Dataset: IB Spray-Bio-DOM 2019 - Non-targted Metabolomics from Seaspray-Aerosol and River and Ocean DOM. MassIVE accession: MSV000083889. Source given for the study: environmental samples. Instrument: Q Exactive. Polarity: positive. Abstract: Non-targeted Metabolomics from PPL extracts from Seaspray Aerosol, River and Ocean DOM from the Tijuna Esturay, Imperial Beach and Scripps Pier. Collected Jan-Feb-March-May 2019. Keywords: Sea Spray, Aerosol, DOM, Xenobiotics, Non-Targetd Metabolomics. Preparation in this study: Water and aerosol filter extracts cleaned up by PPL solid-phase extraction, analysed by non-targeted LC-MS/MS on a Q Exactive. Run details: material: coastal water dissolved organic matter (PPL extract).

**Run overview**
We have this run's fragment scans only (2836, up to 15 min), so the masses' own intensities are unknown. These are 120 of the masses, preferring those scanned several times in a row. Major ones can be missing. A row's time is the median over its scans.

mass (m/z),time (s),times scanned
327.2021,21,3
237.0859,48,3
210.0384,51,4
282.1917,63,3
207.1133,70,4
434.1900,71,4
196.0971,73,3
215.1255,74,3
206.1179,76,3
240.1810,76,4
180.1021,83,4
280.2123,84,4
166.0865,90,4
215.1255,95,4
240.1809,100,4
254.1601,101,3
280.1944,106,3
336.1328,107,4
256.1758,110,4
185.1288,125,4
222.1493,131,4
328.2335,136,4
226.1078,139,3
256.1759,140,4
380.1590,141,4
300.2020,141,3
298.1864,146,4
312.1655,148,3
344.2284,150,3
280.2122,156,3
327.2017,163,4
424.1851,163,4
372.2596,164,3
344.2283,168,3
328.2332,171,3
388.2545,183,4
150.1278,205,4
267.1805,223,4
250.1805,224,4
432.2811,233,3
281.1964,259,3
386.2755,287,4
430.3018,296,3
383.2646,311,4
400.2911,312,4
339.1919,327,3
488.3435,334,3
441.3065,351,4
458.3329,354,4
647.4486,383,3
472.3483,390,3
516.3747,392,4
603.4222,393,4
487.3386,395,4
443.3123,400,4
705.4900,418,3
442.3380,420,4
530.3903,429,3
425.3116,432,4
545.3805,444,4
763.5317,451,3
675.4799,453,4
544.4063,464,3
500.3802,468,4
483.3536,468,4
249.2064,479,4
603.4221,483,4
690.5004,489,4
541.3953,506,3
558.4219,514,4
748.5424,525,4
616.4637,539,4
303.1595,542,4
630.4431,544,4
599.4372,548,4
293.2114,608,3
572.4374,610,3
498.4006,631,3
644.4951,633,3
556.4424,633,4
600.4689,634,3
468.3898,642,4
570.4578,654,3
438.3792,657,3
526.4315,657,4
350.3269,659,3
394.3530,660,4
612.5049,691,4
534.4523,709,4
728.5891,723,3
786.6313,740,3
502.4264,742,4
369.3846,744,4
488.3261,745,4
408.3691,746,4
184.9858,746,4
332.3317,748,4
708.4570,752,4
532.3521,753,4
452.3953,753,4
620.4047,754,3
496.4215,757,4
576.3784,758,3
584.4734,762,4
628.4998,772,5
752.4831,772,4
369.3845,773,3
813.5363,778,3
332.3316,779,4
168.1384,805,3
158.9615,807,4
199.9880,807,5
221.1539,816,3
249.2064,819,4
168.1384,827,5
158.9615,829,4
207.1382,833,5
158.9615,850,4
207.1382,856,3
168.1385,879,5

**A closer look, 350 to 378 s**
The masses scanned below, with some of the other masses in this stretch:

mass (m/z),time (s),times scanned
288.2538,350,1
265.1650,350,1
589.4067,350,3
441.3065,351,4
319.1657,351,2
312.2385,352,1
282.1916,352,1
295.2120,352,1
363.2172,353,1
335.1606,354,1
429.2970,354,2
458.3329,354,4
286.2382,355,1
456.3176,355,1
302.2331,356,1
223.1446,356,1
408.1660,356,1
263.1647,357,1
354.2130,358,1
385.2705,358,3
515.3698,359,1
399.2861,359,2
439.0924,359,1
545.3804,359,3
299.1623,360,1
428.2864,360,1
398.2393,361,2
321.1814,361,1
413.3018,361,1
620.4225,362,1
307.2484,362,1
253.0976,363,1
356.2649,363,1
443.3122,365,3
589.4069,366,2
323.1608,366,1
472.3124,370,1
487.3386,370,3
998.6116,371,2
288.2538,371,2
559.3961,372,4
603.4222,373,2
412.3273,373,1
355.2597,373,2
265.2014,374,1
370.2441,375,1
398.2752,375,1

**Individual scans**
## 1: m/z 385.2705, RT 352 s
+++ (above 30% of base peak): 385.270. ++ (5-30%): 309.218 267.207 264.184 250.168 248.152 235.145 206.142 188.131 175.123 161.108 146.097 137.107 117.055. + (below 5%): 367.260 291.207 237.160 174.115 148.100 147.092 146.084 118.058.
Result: Tentative composition C20H37N2O5+.
Assigned peaks:
117.055 C5H9O3+
137.107 C8H13N2+
146.084 C9H10N2+•
146.097 C10H12N+
147.092 C9H11N2+
148.100 C9H12N2+•
161.108 C10H13N2+
174.115 C11H14N2+•
175.123 C11H15N2+
188.131 C12H16N2+•
206.142 C12H18N2O+•
237.160 C13H21N2O2+
250.168 C14H22N2O2+•
264.184 C15H24N2O2+•
267.207 C15H27N2O2+
291.207 C17H27N2O2+
309.218 C17H29N2O3+
367.260 C20H35N2O4+
385.270 C20H37N2O5+ (precursor)

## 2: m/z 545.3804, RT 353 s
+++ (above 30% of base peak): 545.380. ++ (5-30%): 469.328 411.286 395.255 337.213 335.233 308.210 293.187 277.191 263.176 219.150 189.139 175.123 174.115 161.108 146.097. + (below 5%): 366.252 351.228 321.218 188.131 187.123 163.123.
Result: Small ions: 163.123 C10H15N2+, 161.108 C10H13N2+, 146.097 C10H12N+.

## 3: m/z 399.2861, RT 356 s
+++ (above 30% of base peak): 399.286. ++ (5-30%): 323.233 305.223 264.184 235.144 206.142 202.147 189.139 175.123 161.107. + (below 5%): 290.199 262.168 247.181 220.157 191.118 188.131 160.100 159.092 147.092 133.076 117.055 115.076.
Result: Formula candidates: C21H39N2O5+ 0.37. Small ions: 161.107 C10H13N2+, 159.092 C10H11N2+, 147.092 C9H11N2+, 117.055 C5H9O3+, 115.076 C6H11O2+. Commonly read as 159.092 (tryptophan immonium), though other structures fit.

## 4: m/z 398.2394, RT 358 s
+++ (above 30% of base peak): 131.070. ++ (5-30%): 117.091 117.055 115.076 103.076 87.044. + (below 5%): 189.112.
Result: Likely formula C17H32O9 ([M+NH4]+, ion C17H36NO9+). Class: Carboxylic acids and derivatives.
Assigned peaks:
87.044 C4H7O2+
103.076 C5H11O2+
115.076 C6H11O2+
117.055 C5H9O3+
117.091 C6H13O2+
131.070 C6H11O3+
189.112 C9H17O4+

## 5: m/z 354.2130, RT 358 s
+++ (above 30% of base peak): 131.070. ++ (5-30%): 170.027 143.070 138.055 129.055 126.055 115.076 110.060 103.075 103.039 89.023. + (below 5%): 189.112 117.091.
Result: Likely formula C15H28O8 ([M+NH4]+, ion C15H32NO8+). A better scan would help confirm this.
Assigned peaks:
89.023 C3H5O3+
103.039 C4H7O3+
103.075 C5H11O2+
115.076 C6H11O2+
117.091 C6H13O2+
129.055 C6H9O3+
131.070 C6H11O3+
143.070 C7H11O3+
189.112 C9H17O4+

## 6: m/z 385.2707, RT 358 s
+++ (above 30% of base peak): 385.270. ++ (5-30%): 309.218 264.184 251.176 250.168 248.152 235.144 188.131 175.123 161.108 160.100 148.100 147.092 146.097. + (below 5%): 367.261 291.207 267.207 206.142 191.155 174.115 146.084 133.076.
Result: Tentative composition C20H37N2O5+.
Assigned peaks:
146.084 C9H10N2+•
146.097 C10H12N+
147.092 C9H11N2+
148.100 C9H12N2+•
160.100 C10H12N2+•
161.108 C10H13N2+
174.115 C11H14N2+•
175.123 C11H15N2+
188.131 C12H16N2+•
191.155 C12H19N2+
206.142 C12H18N2O+•
250.168 C14H22N2O2+•
251.176 C14H23N2O2+
264.184 C15H24N2O2+•
267.207 C15H27N2O2+
291.207 C17H27N2O2+
309.218 C17H29N2O3+
367.261 C20H35N2O4+
385.270 C20H37N2O5+ (precursor)

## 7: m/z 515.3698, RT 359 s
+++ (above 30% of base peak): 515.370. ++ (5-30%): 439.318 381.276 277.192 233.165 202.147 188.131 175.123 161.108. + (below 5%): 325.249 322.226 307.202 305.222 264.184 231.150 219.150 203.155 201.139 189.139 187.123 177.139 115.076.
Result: Formula candidates: C27H51N2O7+ 0.64. If C27H51N2O7+: fragments: 439.318 C24H43N2O5+, 381.276 C21H37N2O4+, 325.249 C18H33N2O3+, 277.192 C16H25N2O2+, 233.165 C14H21N2O+, 231.150 C14H19N2O+, 219.150 C13H19N2O+, 203.155 C13H19N2+, 201.139 C13H17N2+, 189.139 C12H17N2+, 187.123 C12H15N2+, 177.139 C11H17N2+, 175.123 C11H15N2+, 161.108 C10H13N2+, 115.076 C6H11O2+.

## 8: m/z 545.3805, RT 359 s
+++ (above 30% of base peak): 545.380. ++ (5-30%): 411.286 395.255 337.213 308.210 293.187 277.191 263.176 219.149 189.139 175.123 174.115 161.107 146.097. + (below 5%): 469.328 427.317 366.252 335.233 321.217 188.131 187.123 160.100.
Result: Formula candidates: C28H53N2O8+ 0.81. If right, neutral C28H52N2O8, [M+H]+. If C28H53N2O8+: fragments: 469.328 C25H45N2O6+, 427.317 C23H43N2O5+, 411.286 C22H39N2O5+, 293.187 C16H25N2O3+, 277.191 C16H25N2O2+, 263.176 C15H23N2O2+, 219.149 C13H19N2O+, 189.139 C12H17N2+, 187.123 C12H15N2+, 175.123 C11H15N2+, 161.107 C10H13N2+, 146.097 C10H12N+.

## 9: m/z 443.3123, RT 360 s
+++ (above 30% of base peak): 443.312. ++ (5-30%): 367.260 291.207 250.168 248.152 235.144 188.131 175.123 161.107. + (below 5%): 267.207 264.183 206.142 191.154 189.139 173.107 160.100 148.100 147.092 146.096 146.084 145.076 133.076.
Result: Formula candidates: C23H43N2O6+ 0.89. If right, neutral C23H42N2O6, [M+H]+. If C23H43N2O6+: fragment formulas: 367.260 C20H35N2O4+, 267.207 C15H27N2O2+, 235.144 C13H19N2O2+, 191.154 C12H19N2+, 189.139 C12H17N2+, 175.123 C11H15N2+, 173.107 C11H13N2+, 161.107 C10H13N2+, 147.092 C9H11N2+, 146.096 C10H12N+, 145.076 C9H9N2+.

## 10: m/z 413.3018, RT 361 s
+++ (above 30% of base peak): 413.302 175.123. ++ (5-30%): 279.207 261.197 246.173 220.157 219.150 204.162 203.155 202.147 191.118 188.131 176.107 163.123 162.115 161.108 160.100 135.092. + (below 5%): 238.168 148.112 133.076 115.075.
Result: Formula candidates: C22H41N2O5+ 0.32. Small ions: 163.123 C10H15N2+, 161.108 C10H13N2+, 148.112 C10H14N+, 135.092 C8H11N2+, 115.075 C6H11O2+.

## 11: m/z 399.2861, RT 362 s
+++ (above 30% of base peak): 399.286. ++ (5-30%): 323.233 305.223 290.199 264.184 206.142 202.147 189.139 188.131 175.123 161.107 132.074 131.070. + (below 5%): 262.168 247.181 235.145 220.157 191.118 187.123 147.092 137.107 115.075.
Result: Formula candidates: C21H39N2O5+ 0.23. Small ions: 161.107 C10H13N2+, 147.092 C9H11N2+, 137.107 C8H13N2+, 131.070 C6H11O3+, 115.075 C6H11O2+.

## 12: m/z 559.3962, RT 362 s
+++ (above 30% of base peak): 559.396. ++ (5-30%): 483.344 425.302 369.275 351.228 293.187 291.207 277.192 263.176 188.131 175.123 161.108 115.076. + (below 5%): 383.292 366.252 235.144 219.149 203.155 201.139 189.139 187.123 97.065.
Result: Formula candidates: C29H55N2O8+ 0.48. Small ions: 161.108 C10H13N2+, 115.076 C6H11O2+, 97.065 C6H9O+.

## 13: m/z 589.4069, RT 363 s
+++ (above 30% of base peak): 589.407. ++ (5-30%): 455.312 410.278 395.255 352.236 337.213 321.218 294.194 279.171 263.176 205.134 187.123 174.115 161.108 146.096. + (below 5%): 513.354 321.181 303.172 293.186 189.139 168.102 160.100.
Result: Small ions: 168.102 C9H14NO2+, 161.108 C10H13N2+, 146.096 C10H12N+.

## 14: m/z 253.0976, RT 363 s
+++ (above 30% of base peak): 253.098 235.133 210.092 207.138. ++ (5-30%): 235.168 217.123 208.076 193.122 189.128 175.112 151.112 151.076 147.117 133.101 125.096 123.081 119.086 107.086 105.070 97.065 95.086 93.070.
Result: Likely formula C15H12N2O2 ([M+H]+, ion C15H13N2O2+).

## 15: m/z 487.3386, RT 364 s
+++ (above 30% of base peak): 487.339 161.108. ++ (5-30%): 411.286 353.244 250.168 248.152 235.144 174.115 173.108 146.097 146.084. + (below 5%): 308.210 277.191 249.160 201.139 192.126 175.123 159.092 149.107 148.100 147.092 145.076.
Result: Formula candidates: C25H47N2O7+ 0.63. If C25H47N2O7+: fragments: 411.286 C22H39N2O5+, 353.244 C19H33N2O4+, 249.160 C14H21N2O2+, 235.144 C13H19N2O2+, 201.139 C13H17N2+, 175.123 C11H15N2+, 173.108 C11H13N2+, 161.108 C10H13N2+, 159.092 C10H11N2+, 149.107 C9H13N2+, 147.092 C9H11N2+, 146.097 C10H12N+, 145.076 C9H9N2+.

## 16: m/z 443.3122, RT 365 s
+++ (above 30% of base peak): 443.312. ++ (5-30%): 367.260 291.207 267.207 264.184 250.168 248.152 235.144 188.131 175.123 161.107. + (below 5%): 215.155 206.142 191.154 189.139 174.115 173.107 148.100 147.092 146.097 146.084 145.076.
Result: Formula candidates: C23H43N2O6+ 0.88. If right, neutral C23H42N2O6, [M+H]+. If C23H43N2O6+: assigned ions: 367.260 C20H35N2O4+, 267.207 C15H27N2O2+, 235.144 C13H19N2O2+, 215.155 C14H19N2+, 191.154 C12H19N2+, 189.139 C12H17N2+, 175.123 C11H15N2+, 173.107 C11H13N2+, 161.107 C10H13N2+, 147.092 C9H11N2+, 146.097 C10H12N+, 145.076 C9H9N2+.

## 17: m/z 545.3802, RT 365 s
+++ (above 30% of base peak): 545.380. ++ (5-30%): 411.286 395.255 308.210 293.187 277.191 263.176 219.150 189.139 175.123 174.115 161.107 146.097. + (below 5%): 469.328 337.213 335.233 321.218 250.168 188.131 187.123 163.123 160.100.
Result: Small ions: 163.123 C10H15N2+, 161.107 C10H13N2+, 146.097 C10H12N+.

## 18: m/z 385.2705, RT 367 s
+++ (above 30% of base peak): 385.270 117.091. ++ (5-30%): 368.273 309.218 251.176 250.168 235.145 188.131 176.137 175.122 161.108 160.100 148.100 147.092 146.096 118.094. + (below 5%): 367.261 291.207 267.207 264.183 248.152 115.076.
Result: Small ions: 161.108 C10H13N2+, 147.092 C9H11N2+, 117.091 C6H13O2+, 115.076 C6H11O2+.

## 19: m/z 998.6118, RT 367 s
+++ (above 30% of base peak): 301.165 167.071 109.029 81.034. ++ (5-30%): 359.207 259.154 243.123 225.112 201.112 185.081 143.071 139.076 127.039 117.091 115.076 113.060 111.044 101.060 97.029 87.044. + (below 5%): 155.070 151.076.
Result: Small ions: 167.071 C9H11O3+, 143.071 C7H11O3+, 139.076 C8H11O2+, 127.039 C6H7O3+, 117.091 C6H13O2+, 115.076 C6H11O2+, 113.060 C6H9O2+, 111.044 C6H7O2+, 109.029 C6H5O2+, 101.060 C5H9O2+, 97.029 C5H5O2+, 87.044 C4H7O2+, 81.034 C5H5O+.

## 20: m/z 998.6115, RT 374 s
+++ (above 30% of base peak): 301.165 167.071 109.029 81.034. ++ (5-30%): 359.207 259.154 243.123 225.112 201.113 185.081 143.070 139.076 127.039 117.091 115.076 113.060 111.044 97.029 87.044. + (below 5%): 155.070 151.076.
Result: Small ions: 167.071 C9H11O3+, 143.070 C7H11O3+, 139.076 C8H11O2+, 127.039 C6H7O3+, 117.091 C6H13O2+, 115.076 C6H11O2+, 113.060 C6H9O2+, 111.044 C6H7O2+, 109.029 C6H5O2+, 97.029 C5H5O2+, 87.044 C4H7O2+, 81.034 C5H5O+.

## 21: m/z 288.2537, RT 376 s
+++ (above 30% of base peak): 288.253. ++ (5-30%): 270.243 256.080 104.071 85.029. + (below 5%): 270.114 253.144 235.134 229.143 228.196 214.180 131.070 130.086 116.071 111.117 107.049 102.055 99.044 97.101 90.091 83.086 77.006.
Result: Likely formula C16H33NO3 ([M+H]+, ion C16H34NO3+).
Assigned peaks:
83.086 C6H11+
85.029 C4H5O2+
90.091 C4H12NO+
97.101 C7H13+
99.044 C5H7O2+
102.055 C4H8NO2+
104.071 C4H10NO2+
107.049 C7H7O+
111.117 C8H15+
116.071 C5H10NO2+
130.086 C6H12NO2+
131.070 C6H11O3+
214.180 C12H24NO2+
228.196 C13H26NO2+
270.243 C16H32NO2+
288.253 C16H34NO3+ (precursor)

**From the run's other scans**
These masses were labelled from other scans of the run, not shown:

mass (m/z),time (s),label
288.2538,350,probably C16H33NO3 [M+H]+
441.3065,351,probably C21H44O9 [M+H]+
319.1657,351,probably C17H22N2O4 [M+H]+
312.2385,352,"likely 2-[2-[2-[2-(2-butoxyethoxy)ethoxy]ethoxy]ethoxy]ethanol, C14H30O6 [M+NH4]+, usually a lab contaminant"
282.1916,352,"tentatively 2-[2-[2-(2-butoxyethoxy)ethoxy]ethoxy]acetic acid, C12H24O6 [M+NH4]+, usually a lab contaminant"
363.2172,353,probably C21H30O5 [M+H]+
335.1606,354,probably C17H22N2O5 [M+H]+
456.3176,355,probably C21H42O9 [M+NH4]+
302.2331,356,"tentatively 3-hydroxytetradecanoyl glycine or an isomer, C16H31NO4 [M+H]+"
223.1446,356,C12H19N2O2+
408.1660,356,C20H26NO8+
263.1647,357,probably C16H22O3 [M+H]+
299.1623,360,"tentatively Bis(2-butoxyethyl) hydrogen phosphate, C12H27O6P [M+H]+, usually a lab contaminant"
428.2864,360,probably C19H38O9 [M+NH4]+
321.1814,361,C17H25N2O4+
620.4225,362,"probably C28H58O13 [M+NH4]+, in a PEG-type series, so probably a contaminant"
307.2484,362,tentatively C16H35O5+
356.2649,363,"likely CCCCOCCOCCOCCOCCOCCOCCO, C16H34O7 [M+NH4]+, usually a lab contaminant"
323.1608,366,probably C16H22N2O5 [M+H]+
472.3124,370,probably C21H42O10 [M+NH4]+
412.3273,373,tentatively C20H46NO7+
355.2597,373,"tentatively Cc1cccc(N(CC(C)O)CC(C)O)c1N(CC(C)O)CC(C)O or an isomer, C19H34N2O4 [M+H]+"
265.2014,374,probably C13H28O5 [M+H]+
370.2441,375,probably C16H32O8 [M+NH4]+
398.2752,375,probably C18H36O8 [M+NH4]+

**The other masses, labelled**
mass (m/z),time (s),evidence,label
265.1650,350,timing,"probably [M+H]+ of the molecule that gives 282.1916 (C12H24O6), usually a lab contaminant"
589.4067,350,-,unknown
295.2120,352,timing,"probably [M+H]+ of the molecule that gives 312.2385 (C14H30O6), usually a lab contaminant"
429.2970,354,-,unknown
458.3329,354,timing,probably [M+NH4]+ of the molecule that gives 441.3065 (C21H44O9)
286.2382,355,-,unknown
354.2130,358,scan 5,probably C15H28O8 [M+NH4]+
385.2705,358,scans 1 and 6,tentatively C20H37N2O5+
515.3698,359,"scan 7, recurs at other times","unknown (perhaps background, or a peak's tail)"
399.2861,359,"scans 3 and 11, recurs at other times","unknown (perhaps background, or a peak's tail)"
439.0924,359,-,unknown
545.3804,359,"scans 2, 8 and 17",unknown
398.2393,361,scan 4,probably C17H32O9 [M+NH4]+
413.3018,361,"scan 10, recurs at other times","unknown (perhaps background, or a peak's tail)"
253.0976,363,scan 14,probably C15H12N2O2 [M+H]+
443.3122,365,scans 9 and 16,unknown
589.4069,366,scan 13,unknown
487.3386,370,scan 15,unknown
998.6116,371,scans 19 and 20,unknown
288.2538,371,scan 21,probably C16H33NO3 [M+H]+
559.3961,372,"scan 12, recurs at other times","unknown (perhaps background, or a peak's tail)"
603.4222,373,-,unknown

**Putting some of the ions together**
- At 351 s, 2 masses probably come from one molecule, C21H44O9: 441.3065 [M+H]+ and 458.3329 [M+NH4]+.
- At 352 s, 2 masses probably come from one molecule, likely 2-[2-[2-[2-(2-butoxyethoxy)ethoxy]ethoxy]ethoxy]ethanol (C14H30O6), usually a lab contaminant: 312.2385 [M+NH4]+ and 295.2120 [M+H]+.
- At 352 s, 2 masses probably come from one molecule, tentatively 2-[2-[2-(2-butoxyethoxy)ethoxy]ethoxy]acetic acid (C12H24O6), usually a lab contaminant: 282.1916 [M+NH4]+ and 265.1650 [M+H]+.